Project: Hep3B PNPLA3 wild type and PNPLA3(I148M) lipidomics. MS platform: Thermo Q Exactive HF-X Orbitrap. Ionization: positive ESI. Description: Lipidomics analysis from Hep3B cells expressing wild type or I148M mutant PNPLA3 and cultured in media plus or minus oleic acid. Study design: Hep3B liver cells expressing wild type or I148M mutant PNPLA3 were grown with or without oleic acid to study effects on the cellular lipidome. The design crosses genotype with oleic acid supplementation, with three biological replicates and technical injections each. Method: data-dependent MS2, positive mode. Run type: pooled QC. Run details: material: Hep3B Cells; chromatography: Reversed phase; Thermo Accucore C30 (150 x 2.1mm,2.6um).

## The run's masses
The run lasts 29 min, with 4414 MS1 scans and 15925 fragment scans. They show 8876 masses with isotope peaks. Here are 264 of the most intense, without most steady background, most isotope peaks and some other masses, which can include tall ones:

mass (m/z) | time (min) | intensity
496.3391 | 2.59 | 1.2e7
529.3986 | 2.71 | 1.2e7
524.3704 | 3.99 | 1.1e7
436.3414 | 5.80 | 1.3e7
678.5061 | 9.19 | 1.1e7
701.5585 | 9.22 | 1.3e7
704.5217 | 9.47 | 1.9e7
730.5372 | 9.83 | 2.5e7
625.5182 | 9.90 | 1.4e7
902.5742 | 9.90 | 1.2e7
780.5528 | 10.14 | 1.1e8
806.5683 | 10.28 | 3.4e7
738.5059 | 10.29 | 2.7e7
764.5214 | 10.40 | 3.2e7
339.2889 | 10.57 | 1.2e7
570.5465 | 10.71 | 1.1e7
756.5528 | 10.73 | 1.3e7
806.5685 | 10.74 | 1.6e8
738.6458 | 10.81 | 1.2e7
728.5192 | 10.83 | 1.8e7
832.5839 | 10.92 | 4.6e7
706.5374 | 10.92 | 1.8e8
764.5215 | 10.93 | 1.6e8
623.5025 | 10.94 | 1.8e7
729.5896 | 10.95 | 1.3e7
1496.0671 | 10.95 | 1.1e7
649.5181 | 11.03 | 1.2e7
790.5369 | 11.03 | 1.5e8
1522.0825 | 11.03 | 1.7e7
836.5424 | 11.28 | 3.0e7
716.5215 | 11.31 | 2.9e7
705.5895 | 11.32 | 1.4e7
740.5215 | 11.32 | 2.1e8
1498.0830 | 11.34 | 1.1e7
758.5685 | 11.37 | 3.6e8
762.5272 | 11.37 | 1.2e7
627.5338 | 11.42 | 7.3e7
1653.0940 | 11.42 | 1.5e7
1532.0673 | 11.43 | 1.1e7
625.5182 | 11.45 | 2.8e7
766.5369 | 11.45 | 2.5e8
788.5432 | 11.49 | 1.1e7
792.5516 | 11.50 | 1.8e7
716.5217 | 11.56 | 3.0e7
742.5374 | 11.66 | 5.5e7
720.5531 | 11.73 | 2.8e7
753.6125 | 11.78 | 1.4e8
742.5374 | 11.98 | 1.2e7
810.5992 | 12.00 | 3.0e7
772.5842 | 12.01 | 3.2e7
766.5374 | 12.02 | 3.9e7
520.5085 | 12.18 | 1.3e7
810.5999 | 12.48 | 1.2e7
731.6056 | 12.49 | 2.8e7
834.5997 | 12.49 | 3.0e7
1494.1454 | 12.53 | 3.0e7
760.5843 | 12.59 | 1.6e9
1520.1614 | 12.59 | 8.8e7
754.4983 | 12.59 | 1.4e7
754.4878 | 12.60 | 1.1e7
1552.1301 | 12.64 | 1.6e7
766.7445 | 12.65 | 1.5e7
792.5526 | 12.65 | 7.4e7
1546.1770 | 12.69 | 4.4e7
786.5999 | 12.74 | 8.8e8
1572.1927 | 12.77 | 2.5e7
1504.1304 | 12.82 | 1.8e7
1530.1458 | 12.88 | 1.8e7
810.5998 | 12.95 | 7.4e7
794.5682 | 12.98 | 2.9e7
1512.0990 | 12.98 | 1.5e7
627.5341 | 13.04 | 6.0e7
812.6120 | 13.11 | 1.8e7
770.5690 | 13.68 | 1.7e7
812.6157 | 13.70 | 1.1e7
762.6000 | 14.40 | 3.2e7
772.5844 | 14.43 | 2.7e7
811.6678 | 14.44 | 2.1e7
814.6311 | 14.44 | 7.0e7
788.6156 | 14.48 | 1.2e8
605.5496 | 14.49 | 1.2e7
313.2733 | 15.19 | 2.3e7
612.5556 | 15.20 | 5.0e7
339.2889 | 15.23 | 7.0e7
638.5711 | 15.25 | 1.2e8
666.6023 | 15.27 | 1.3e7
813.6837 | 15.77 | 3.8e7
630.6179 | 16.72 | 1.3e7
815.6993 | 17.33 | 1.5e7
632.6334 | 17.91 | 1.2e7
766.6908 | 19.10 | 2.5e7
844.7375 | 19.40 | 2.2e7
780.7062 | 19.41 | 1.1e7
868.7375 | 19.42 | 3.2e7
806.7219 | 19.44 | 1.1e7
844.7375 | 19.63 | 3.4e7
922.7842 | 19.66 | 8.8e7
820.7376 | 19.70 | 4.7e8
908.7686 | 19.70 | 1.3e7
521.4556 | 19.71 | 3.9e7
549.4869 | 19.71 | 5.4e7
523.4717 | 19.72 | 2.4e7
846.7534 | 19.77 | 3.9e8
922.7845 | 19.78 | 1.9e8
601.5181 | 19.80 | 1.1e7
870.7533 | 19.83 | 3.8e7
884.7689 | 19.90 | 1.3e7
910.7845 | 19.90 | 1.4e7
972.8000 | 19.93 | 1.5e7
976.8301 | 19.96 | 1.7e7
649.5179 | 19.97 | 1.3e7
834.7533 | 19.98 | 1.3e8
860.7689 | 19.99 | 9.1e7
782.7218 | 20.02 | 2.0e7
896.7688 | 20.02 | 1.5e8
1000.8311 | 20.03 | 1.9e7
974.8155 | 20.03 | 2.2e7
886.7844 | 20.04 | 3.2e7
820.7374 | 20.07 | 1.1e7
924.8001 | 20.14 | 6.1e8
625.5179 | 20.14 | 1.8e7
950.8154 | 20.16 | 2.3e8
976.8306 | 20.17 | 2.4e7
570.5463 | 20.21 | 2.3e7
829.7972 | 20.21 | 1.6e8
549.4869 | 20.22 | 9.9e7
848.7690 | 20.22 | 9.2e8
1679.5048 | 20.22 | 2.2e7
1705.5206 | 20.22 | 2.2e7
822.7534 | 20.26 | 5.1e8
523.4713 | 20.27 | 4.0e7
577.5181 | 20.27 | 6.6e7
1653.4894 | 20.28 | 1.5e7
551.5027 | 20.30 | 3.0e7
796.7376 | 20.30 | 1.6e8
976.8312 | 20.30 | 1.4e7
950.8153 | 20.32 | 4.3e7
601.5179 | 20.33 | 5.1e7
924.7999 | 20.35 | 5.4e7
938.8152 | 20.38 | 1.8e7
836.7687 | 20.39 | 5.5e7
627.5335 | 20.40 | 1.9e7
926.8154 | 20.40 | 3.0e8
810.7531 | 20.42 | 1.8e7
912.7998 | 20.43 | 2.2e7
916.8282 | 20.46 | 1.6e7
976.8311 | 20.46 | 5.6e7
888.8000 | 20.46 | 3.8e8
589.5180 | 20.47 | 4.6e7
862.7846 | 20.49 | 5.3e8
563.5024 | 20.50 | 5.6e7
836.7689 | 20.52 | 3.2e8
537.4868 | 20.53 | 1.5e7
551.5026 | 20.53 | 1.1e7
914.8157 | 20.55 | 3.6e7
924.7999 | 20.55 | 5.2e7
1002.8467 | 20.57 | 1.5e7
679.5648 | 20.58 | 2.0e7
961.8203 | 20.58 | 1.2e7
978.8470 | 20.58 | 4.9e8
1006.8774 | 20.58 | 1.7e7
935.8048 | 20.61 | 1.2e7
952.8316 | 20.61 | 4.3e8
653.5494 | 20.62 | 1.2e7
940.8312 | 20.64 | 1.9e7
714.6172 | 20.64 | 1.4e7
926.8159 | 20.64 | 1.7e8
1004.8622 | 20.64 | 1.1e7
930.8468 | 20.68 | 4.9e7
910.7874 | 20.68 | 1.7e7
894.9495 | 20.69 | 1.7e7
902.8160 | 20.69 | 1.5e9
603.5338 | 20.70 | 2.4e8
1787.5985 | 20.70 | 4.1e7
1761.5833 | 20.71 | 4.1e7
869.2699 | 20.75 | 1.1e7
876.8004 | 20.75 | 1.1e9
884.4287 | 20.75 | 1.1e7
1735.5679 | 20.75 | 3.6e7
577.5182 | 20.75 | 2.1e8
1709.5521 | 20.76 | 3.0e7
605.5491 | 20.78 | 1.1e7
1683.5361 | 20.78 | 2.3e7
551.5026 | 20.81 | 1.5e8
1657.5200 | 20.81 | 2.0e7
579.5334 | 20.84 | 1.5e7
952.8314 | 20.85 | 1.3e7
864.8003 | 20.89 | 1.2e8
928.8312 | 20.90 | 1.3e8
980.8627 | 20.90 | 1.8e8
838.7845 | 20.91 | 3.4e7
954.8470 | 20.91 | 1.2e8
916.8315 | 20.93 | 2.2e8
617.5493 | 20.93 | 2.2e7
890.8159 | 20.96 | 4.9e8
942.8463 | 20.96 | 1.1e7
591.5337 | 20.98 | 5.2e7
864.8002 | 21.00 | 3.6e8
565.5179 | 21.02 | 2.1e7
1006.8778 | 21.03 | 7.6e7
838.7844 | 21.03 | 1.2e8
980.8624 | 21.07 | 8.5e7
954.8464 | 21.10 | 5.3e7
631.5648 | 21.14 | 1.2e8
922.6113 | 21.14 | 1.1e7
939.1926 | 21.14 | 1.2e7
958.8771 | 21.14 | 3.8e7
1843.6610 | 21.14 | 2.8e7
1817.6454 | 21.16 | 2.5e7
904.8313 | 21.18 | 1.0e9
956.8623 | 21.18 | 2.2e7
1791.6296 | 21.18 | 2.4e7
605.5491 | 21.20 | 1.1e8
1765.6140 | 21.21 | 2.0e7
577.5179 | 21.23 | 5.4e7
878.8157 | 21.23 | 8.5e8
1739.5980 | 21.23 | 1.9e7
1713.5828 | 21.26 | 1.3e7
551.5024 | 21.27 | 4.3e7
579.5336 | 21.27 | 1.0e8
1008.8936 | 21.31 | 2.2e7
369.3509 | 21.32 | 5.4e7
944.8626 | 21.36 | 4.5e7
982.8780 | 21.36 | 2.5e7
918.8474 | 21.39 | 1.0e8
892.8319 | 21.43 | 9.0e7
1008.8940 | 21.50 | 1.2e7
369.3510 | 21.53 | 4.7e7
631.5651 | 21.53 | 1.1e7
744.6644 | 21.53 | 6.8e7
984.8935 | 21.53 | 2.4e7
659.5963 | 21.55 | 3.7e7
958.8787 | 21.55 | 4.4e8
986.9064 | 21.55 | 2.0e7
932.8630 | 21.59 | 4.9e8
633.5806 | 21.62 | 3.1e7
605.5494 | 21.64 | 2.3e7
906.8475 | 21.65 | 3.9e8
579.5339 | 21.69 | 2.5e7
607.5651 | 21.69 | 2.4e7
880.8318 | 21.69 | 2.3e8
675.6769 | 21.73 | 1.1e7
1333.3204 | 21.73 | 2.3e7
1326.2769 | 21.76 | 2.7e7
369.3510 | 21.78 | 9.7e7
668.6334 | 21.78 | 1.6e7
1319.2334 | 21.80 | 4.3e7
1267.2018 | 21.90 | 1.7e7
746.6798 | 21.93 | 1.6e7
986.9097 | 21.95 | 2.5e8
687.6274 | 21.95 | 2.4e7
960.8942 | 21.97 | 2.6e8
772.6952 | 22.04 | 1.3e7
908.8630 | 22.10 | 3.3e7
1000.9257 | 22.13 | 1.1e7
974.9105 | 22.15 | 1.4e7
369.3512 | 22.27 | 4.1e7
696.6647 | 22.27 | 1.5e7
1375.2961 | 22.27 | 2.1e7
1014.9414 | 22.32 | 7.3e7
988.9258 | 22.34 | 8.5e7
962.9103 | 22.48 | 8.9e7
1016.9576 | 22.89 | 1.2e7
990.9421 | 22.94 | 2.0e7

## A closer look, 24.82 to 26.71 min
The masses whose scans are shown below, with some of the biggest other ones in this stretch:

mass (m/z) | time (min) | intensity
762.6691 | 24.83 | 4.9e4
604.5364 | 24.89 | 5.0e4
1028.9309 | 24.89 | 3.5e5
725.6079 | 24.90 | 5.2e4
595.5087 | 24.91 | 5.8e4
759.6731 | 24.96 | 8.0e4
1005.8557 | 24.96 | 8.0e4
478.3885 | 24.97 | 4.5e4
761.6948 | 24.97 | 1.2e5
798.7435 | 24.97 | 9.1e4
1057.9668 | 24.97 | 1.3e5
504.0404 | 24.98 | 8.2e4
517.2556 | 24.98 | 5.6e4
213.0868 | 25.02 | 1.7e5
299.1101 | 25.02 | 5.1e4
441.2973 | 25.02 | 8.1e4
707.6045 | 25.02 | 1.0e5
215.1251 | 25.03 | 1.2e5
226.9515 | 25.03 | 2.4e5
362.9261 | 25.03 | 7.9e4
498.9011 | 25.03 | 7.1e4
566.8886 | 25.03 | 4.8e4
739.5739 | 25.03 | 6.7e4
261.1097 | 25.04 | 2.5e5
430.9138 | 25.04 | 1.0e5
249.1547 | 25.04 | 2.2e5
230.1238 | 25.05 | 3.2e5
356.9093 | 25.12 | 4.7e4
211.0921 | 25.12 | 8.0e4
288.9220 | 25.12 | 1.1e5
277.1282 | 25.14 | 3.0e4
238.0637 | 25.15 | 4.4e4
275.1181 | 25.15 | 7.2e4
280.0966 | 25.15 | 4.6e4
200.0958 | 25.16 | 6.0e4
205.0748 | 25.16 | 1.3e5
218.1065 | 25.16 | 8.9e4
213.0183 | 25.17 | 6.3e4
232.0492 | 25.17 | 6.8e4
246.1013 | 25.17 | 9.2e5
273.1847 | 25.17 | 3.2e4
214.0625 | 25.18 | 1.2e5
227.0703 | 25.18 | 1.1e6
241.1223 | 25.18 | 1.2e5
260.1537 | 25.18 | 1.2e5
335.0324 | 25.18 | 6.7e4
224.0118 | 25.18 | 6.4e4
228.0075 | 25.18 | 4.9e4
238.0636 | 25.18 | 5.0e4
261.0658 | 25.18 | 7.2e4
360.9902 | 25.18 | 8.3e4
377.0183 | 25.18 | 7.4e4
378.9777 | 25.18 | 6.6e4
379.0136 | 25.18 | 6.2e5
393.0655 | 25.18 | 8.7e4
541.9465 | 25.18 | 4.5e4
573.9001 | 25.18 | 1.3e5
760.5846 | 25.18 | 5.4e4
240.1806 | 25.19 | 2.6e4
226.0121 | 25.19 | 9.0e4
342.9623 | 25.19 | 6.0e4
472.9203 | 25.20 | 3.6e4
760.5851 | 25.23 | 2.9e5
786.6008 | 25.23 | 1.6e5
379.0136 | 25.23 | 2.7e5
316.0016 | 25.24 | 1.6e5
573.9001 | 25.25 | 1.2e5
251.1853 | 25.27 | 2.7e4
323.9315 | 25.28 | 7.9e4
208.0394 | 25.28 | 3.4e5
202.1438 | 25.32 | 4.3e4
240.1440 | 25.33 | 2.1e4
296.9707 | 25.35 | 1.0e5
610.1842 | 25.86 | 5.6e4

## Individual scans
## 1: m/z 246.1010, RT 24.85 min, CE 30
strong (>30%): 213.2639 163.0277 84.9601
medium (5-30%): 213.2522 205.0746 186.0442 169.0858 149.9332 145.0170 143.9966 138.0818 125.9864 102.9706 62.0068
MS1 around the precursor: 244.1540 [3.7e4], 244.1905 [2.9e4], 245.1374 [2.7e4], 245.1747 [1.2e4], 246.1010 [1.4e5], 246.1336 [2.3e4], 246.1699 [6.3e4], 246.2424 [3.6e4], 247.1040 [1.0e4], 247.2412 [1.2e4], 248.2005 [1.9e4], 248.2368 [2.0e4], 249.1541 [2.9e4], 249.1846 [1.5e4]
Likely calcium adduct ion: CaC9H20NO4+. Confidence 0.85.

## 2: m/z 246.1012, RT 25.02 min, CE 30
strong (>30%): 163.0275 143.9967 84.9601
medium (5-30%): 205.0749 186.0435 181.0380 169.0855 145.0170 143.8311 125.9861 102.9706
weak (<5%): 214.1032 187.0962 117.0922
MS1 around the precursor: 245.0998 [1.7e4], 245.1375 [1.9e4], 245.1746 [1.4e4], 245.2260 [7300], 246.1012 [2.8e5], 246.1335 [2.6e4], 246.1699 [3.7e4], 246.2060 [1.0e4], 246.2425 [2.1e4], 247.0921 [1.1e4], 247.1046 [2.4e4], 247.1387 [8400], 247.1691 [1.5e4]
Likely calcium adduct ion: CaC9H20NO4+. Confidence 0.85.

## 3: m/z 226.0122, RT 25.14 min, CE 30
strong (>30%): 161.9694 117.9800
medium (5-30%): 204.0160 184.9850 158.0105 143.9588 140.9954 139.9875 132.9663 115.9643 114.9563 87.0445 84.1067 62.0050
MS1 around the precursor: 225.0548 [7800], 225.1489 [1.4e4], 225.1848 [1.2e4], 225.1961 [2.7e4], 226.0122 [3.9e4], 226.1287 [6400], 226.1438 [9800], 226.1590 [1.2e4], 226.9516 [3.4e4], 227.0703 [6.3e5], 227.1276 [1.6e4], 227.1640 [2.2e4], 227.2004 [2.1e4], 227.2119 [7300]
Likely inorganic or metal-containing ion. Confidence 0.80. The spectrum may be mixed.

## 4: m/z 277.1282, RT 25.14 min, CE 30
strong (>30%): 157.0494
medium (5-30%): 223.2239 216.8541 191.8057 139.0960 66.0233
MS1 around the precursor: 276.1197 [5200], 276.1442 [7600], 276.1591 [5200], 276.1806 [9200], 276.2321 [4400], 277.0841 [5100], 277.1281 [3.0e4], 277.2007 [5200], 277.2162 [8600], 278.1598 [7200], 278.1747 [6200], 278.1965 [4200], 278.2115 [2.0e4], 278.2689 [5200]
Tentatively Triethyl citrate, CCOC(=O)CC(O)(CC(=O)OCC)C(=O)OCC (C12H20O7, [M+H]+). Much of the strong signal is not assigned to this ion. The spectrum may be mixed.

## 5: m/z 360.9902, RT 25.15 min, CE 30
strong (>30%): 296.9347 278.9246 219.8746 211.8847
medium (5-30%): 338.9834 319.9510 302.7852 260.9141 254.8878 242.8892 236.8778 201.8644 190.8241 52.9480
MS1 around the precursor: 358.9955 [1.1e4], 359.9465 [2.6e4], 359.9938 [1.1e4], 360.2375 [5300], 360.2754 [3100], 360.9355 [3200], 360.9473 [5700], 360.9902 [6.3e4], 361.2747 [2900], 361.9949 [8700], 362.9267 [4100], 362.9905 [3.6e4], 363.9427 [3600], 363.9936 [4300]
Likely inorganic or metal-containing ion. Confidence 0.65.

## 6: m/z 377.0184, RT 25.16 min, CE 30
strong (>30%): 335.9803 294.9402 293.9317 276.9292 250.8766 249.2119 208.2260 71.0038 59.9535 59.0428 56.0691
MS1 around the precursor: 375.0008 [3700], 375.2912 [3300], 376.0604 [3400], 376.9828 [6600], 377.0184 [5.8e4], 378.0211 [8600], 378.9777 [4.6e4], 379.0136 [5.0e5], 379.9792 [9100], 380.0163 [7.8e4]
Likely inorganic or metal-containing ion. Confidence 0.65.

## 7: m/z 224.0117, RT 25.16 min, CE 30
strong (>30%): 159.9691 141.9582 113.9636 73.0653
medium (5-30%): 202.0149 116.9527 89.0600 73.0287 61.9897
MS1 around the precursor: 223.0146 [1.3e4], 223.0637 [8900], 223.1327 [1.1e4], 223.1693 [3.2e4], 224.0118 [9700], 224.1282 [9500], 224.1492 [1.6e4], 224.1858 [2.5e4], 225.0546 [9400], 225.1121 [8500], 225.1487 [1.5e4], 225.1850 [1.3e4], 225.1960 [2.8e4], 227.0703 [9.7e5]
No annotation. The spectrum may be mixed.

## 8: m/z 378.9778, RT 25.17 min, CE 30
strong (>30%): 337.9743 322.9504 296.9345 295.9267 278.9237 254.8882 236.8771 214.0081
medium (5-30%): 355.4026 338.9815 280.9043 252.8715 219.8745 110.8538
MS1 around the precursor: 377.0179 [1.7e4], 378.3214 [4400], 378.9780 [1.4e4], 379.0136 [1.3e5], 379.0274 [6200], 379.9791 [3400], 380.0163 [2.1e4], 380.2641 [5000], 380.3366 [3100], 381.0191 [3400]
Likely inorganic or metal-containing ion. Confidence 0.80. The spectrum may be mixed.

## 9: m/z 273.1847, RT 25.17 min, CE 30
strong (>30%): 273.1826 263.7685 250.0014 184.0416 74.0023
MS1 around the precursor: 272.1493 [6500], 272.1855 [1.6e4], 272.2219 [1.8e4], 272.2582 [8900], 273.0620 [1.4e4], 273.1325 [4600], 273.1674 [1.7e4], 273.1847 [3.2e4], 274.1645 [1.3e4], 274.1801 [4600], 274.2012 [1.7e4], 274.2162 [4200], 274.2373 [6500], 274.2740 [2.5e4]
Ion formula probably C18H25O2+. A better scan would help confirm this. The spectrum may be mixed.

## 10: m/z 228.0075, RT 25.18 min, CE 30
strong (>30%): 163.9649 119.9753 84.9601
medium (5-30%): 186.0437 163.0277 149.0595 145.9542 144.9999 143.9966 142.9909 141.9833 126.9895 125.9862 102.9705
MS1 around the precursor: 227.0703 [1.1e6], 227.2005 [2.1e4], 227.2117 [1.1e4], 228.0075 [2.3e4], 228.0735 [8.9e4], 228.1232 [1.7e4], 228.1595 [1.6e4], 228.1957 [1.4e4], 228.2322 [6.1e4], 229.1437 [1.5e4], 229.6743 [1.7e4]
Likely inorganic or metal-containing ion. Confidence 0.80. The spectrum may be mixed.

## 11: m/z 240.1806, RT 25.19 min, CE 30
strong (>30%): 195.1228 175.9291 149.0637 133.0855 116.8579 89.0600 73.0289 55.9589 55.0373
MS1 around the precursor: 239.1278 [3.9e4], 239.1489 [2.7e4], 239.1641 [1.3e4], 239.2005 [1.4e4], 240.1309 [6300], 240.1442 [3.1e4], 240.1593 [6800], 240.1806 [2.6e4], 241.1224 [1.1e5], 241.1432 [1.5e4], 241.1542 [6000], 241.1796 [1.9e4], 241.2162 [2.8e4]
Ion formula probably C10H26NO5+. The call may need more than this one scan. Much of the strong signal is not assigned to this ion. The spectrum may be mixed.

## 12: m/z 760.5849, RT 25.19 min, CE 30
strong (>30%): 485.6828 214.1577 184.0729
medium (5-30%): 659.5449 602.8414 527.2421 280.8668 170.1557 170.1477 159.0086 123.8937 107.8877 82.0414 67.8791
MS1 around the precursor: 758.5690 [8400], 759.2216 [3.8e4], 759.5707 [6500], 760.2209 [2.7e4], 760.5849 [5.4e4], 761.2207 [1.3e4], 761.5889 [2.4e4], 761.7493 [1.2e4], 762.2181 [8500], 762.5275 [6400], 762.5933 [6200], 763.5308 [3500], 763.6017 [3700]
[M+H]+ of PC 34:1, C42H82NO8P (rule-based lipid annotation).
Annotated peaks:
- m/z 184.0729 C5H15NO4P+

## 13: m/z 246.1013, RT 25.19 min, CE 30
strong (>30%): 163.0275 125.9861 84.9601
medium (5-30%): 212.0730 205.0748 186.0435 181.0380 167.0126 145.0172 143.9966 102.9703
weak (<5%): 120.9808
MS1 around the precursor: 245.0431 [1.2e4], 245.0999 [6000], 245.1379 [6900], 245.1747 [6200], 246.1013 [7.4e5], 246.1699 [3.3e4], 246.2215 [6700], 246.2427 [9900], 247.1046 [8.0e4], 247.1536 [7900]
Likely calcium adduct ion: CaC9H20NO4+. Confidence 0.85.

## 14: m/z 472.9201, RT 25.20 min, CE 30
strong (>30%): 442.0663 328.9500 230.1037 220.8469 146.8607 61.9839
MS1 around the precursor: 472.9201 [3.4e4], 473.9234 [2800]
Likely inorganic or metal-containing ion. Confidence 0.65.

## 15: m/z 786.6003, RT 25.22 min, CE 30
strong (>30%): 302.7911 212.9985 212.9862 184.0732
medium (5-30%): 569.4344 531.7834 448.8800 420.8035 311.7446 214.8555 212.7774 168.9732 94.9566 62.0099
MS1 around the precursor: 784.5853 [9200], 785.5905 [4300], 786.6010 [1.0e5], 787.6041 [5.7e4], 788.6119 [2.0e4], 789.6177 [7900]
Ion formula probably C44H85NO8P+. Much of the strong signal is not assigned to this ion.

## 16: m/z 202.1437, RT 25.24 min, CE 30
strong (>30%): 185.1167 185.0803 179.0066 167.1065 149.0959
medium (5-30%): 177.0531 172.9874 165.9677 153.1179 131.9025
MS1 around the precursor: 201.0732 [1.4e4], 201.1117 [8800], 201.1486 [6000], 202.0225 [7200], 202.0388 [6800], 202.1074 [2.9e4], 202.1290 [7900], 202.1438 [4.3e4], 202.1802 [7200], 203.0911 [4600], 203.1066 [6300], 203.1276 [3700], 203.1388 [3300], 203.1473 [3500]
Ion formula probably C10H20NO3+. The call may need more than this one scan. Much of the strong signal is not assigned to this ion. The spectrum may be mixed.

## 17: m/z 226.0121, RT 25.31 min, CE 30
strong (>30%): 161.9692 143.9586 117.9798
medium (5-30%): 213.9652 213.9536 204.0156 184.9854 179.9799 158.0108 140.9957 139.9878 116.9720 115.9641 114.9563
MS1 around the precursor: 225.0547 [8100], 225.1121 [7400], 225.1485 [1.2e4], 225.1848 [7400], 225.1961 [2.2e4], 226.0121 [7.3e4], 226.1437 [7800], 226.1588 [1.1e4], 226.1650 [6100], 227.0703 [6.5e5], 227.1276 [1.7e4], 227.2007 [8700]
Likely inorganic or metal-containing ion. Confidence 0.80.

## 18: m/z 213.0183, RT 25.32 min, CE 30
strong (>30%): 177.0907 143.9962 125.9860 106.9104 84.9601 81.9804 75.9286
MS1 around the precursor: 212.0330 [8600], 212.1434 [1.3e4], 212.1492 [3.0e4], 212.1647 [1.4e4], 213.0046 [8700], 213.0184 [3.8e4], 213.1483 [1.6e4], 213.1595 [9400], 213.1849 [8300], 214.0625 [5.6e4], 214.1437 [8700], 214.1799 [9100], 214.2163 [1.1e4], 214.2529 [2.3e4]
Likely inorganic or metal-containing ion. Confidence 0.65. The spectrum may be mixed.

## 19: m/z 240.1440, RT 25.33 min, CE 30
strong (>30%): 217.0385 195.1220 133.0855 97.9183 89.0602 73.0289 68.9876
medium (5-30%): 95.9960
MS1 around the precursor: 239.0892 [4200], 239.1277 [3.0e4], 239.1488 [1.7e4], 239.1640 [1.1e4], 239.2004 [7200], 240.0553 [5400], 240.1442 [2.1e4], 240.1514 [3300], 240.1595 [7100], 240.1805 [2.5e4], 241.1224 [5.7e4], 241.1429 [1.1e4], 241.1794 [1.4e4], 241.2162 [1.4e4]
Ion formula probably C9H22NO6+. The call may need more than this one scan. The spectrum may be mixed.

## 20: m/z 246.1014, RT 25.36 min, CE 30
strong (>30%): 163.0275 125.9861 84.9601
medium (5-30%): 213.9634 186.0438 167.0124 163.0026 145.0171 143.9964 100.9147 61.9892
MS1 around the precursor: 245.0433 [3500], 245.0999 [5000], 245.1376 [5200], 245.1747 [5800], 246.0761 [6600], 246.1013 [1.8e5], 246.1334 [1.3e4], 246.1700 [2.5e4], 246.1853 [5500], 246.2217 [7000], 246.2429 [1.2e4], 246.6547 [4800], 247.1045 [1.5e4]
Likely calcium adduct ion: CaC9H20NO4+. Confidence 0.85.

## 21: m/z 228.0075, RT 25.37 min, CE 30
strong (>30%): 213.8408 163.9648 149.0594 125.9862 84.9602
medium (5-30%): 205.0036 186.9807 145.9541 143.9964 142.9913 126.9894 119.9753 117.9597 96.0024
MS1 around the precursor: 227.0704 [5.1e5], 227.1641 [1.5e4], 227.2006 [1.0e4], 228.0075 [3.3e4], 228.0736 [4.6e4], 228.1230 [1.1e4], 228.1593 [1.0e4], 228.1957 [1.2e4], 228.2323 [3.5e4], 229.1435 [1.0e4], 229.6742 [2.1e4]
Likely inorganic or metal-containing ion. Confidence 0.80. The spectrum may be mixed.

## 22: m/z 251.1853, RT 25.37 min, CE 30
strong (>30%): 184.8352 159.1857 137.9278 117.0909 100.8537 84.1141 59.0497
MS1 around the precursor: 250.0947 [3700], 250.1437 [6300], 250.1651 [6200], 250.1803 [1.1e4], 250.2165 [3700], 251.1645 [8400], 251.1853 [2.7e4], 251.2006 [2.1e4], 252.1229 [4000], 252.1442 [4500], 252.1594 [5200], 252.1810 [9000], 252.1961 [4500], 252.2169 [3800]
Tentatively Tetrapropylene glycol, CC(O)COC(C)COC(C)COC(C)CO (C12H26O5, [M+H]+). Much of the strong signal is not assigned to this ion. The spectrum may be mixed.

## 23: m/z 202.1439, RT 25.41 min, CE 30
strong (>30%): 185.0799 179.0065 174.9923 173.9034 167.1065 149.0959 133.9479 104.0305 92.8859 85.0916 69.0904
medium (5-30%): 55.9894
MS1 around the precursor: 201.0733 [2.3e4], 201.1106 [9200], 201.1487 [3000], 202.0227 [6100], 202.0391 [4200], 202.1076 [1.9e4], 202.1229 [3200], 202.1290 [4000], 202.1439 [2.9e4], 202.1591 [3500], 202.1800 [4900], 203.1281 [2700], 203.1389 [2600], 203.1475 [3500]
Composition C10H20NO3+; not identified further. A better scan would help confirm this. The spectrum may be mixed.

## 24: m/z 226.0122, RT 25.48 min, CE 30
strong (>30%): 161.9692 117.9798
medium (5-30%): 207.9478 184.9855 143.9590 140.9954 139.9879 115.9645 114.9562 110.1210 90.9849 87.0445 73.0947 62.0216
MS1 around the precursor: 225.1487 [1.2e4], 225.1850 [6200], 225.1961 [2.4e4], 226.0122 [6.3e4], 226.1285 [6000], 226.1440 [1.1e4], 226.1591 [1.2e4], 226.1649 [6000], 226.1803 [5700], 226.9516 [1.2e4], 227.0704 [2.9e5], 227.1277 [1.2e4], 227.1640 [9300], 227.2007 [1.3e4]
Likely inorganic or metal-containing ion. Confidence 0.80.

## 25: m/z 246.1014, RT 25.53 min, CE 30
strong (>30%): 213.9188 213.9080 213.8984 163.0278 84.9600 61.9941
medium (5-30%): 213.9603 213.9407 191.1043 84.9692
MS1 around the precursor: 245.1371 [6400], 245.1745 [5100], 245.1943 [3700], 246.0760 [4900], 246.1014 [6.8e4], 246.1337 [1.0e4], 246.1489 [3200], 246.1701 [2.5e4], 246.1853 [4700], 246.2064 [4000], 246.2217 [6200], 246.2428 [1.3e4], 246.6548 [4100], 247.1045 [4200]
Likely calcium adduct ion: CaC9H20NO4+. A better scan would help confirm this. Confidence 0.84. The spectrum may be mixed.

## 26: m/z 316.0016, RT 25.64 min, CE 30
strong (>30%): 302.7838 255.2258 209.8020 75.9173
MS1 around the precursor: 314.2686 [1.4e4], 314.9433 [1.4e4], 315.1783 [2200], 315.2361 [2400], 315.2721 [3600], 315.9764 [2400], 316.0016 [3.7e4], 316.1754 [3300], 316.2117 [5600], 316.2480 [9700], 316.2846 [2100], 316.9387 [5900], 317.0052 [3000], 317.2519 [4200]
Likely inorganic or metal-containing ion. Confidence 0.65.

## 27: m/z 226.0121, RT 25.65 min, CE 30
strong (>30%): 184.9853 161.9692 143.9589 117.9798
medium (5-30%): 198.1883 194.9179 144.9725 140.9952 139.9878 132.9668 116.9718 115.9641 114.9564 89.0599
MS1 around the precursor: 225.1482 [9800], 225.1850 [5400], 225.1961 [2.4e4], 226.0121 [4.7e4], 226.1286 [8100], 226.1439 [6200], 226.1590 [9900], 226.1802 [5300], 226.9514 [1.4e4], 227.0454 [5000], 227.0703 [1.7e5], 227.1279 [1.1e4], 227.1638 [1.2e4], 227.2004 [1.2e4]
Likely inorganic or metal-containing ion. Confidence 0.80.

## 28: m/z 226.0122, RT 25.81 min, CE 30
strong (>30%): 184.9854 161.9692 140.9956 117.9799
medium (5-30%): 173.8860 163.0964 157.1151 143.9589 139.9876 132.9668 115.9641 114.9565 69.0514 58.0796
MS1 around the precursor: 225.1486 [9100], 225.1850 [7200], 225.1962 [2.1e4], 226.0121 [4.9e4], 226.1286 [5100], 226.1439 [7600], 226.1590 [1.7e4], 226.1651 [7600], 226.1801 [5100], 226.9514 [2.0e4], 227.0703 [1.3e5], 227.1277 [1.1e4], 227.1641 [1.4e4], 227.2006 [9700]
Likely inorganic or metal-containing ion. Confidence 0.80. The spectrum may be mixed.

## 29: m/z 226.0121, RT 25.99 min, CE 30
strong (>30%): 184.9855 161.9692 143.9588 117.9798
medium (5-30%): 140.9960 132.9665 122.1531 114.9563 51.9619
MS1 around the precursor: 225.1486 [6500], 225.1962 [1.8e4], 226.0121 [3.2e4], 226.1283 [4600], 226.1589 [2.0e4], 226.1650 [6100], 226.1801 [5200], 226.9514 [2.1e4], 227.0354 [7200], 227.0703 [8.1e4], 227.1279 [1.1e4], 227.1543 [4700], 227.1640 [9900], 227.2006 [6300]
Likely inorganic or metal-containing ion. Confidence 0.80. The spectrum may be mixed.

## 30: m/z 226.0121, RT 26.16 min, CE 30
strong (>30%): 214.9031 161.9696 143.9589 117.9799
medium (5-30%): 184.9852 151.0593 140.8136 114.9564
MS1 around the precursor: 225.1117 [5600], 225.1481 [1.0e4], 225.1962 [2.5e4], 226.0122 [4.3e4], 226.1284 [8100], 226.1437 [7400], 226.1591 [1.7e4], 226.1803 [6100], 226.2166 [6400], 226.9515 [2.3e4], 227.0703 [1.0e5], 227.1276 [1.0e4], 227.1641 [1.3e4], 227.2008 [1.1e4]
Likely inorganic or metal-containing ion. Confidence 0.80. The spectrum may be mixed.

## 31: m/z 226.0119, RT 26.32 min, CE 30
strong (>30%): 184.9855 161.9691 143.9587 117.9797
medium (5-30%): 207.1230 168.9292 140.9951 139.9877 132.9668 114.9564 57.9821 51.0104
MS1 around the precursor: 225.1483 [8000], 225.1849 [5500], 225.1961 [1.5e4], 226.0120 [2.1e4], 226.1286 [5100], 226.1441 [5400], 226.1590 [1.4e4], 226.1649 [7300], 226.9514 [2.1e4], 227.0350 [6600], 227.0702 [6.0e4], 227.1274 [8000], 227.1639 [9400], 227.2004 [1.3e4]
Likely inorganic or metal-containing ion. Confidence 0.80. The spectrum may be mixed.

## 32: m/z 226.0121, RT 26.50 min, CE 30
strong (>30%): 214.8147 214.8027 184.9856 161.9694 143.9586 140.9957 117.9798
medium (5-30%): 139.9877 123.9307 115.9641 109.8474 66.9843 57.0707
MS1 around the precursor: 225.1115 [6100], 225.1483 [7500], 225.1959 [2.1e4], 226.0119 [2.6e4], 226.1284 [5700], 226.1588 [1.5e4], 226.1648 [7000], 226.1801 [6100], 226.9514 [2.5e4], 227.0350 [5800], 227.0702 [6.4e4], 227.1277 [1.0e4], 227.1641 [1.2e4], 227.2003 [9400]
Likely inorganic or metal-containing ion. Confidence 0.80. The spectrum may be mixed.

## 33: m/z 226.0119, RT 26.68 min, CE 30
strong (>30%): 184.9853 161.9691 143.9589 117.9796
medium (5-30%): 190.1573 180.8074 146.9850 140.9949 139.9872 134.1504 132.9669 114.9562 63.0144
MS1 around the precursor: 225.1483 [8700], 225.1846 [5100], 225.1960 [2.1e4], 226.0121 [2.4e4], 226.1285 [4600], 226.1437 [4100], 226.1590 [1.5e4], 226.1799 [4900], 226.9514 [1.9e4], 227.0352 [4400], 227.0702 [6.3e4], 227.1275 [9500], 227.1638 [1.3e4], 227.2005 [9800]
Likely inorganic or metal-containing ion. Confidence 0.80. The spectrum may be mixed.

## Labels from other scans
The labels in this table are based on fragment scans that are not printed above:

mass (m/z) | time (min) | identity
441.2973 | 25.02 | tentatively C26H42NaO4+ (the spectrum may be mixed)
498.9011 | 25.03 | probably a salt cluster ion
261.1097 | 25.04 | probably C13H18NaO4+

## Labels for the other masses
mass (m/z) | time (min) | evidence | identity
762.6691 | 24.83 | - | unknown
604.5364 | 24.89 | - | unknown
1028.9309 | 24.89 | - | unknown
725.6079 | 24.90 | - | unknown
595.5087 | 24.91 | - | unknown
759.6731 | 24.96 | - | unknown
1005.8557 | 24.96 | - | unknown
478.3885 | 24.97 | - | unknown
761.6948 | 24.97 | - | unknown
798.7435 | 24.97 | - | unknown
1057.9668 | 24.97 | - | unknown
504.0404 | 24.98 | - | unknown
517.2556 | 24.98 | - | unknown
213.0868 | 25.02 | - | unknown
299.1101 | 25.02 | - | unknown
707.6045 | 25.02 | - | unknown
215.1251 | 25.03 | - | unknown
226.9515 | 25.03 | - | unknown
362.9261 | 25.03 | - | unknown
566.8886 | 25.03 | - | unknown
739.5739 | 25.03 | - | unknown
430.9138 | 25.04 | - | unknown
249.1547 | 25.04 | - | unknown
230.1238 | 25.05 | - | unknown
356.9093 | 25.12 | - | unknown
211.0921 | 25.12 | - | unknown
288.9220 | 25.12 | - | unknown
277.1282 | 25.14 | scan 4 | tentatively Triethyl citrate, C12H20O7 [M+H]+ (the spectrum may be mixed), usually a lab contaminant
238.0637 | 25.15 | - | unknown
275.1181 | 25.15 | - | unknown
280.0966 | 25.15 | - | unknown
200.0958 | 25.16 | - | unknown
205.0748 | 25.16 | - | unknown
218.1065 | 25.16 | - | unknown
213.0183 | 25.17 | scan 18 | probably an inorganic or metal-containing ion
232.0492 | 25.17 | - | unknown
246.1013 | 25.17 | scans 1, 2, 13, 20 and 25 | probably a calcium adduct ion
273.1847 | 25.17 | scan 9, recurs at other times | tentatively C18H25O2+ (the spectrum may be mixed) (perhaps background, or a peak's tail)
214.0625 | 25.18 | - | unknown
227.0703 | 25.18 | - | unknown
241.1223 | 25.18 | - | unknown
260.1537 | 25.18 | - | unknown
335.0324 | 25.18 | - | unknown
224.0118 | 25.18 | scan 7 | unknown
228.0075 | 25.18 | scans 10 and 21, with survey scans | probably an isotope peak of 226.0121
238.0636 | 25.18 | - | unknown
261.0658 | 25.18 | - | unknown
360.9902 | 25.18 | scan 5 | probably an inorganic or metal-containing ion
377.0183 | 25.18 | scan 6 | probably an inorganic or metal-containing ion
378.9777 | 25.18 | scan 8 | probably an inorganic or metal-containing ion
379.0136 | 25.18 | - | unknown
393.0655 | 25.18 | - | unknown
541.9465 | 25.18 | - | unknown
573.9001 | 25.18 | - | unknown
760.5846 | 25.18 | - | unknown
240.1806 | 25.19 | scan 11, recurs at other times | tentatively C10H26NO5+ (the spectrum may be mixed) (perhaps background, or a peak's tail)
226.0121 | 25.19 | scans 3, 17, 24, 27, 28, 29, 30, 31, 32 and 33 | probably an inorganic or metal-containing ion
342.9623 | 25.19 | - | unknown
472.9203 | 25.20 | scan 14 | probably an inorganic or metal-containing ion
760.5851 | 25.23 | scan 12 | PC 34:1, C42H82NO8P [M+H]+
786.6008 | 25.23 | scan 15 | tentatively C44H85NO8P+ (the spectrum may be mixed)
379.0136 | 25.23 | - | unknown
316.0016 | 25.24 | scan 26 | probably an inorganic or metal-containing ion
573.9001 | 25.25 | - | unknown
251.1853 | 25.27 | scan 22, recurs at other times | tentatively Tetrapropylene glycol, C12H26O5 [M+H]+ (the spectrum may be mixed), usually a lab contaminant (perhaps background, or a peak's tail)
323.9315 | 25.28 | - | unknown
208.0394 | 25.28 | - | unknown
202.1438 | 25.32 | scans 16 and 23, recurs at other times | tentatively C10H20NO3+ (the spectrum may be mixed) (perhaps background, or a peak's tail)
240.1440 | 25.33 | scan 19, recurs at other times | tentatively C9H22NO6+ (the spectrum may be mixed) (perhaps background, or a peak's tail)
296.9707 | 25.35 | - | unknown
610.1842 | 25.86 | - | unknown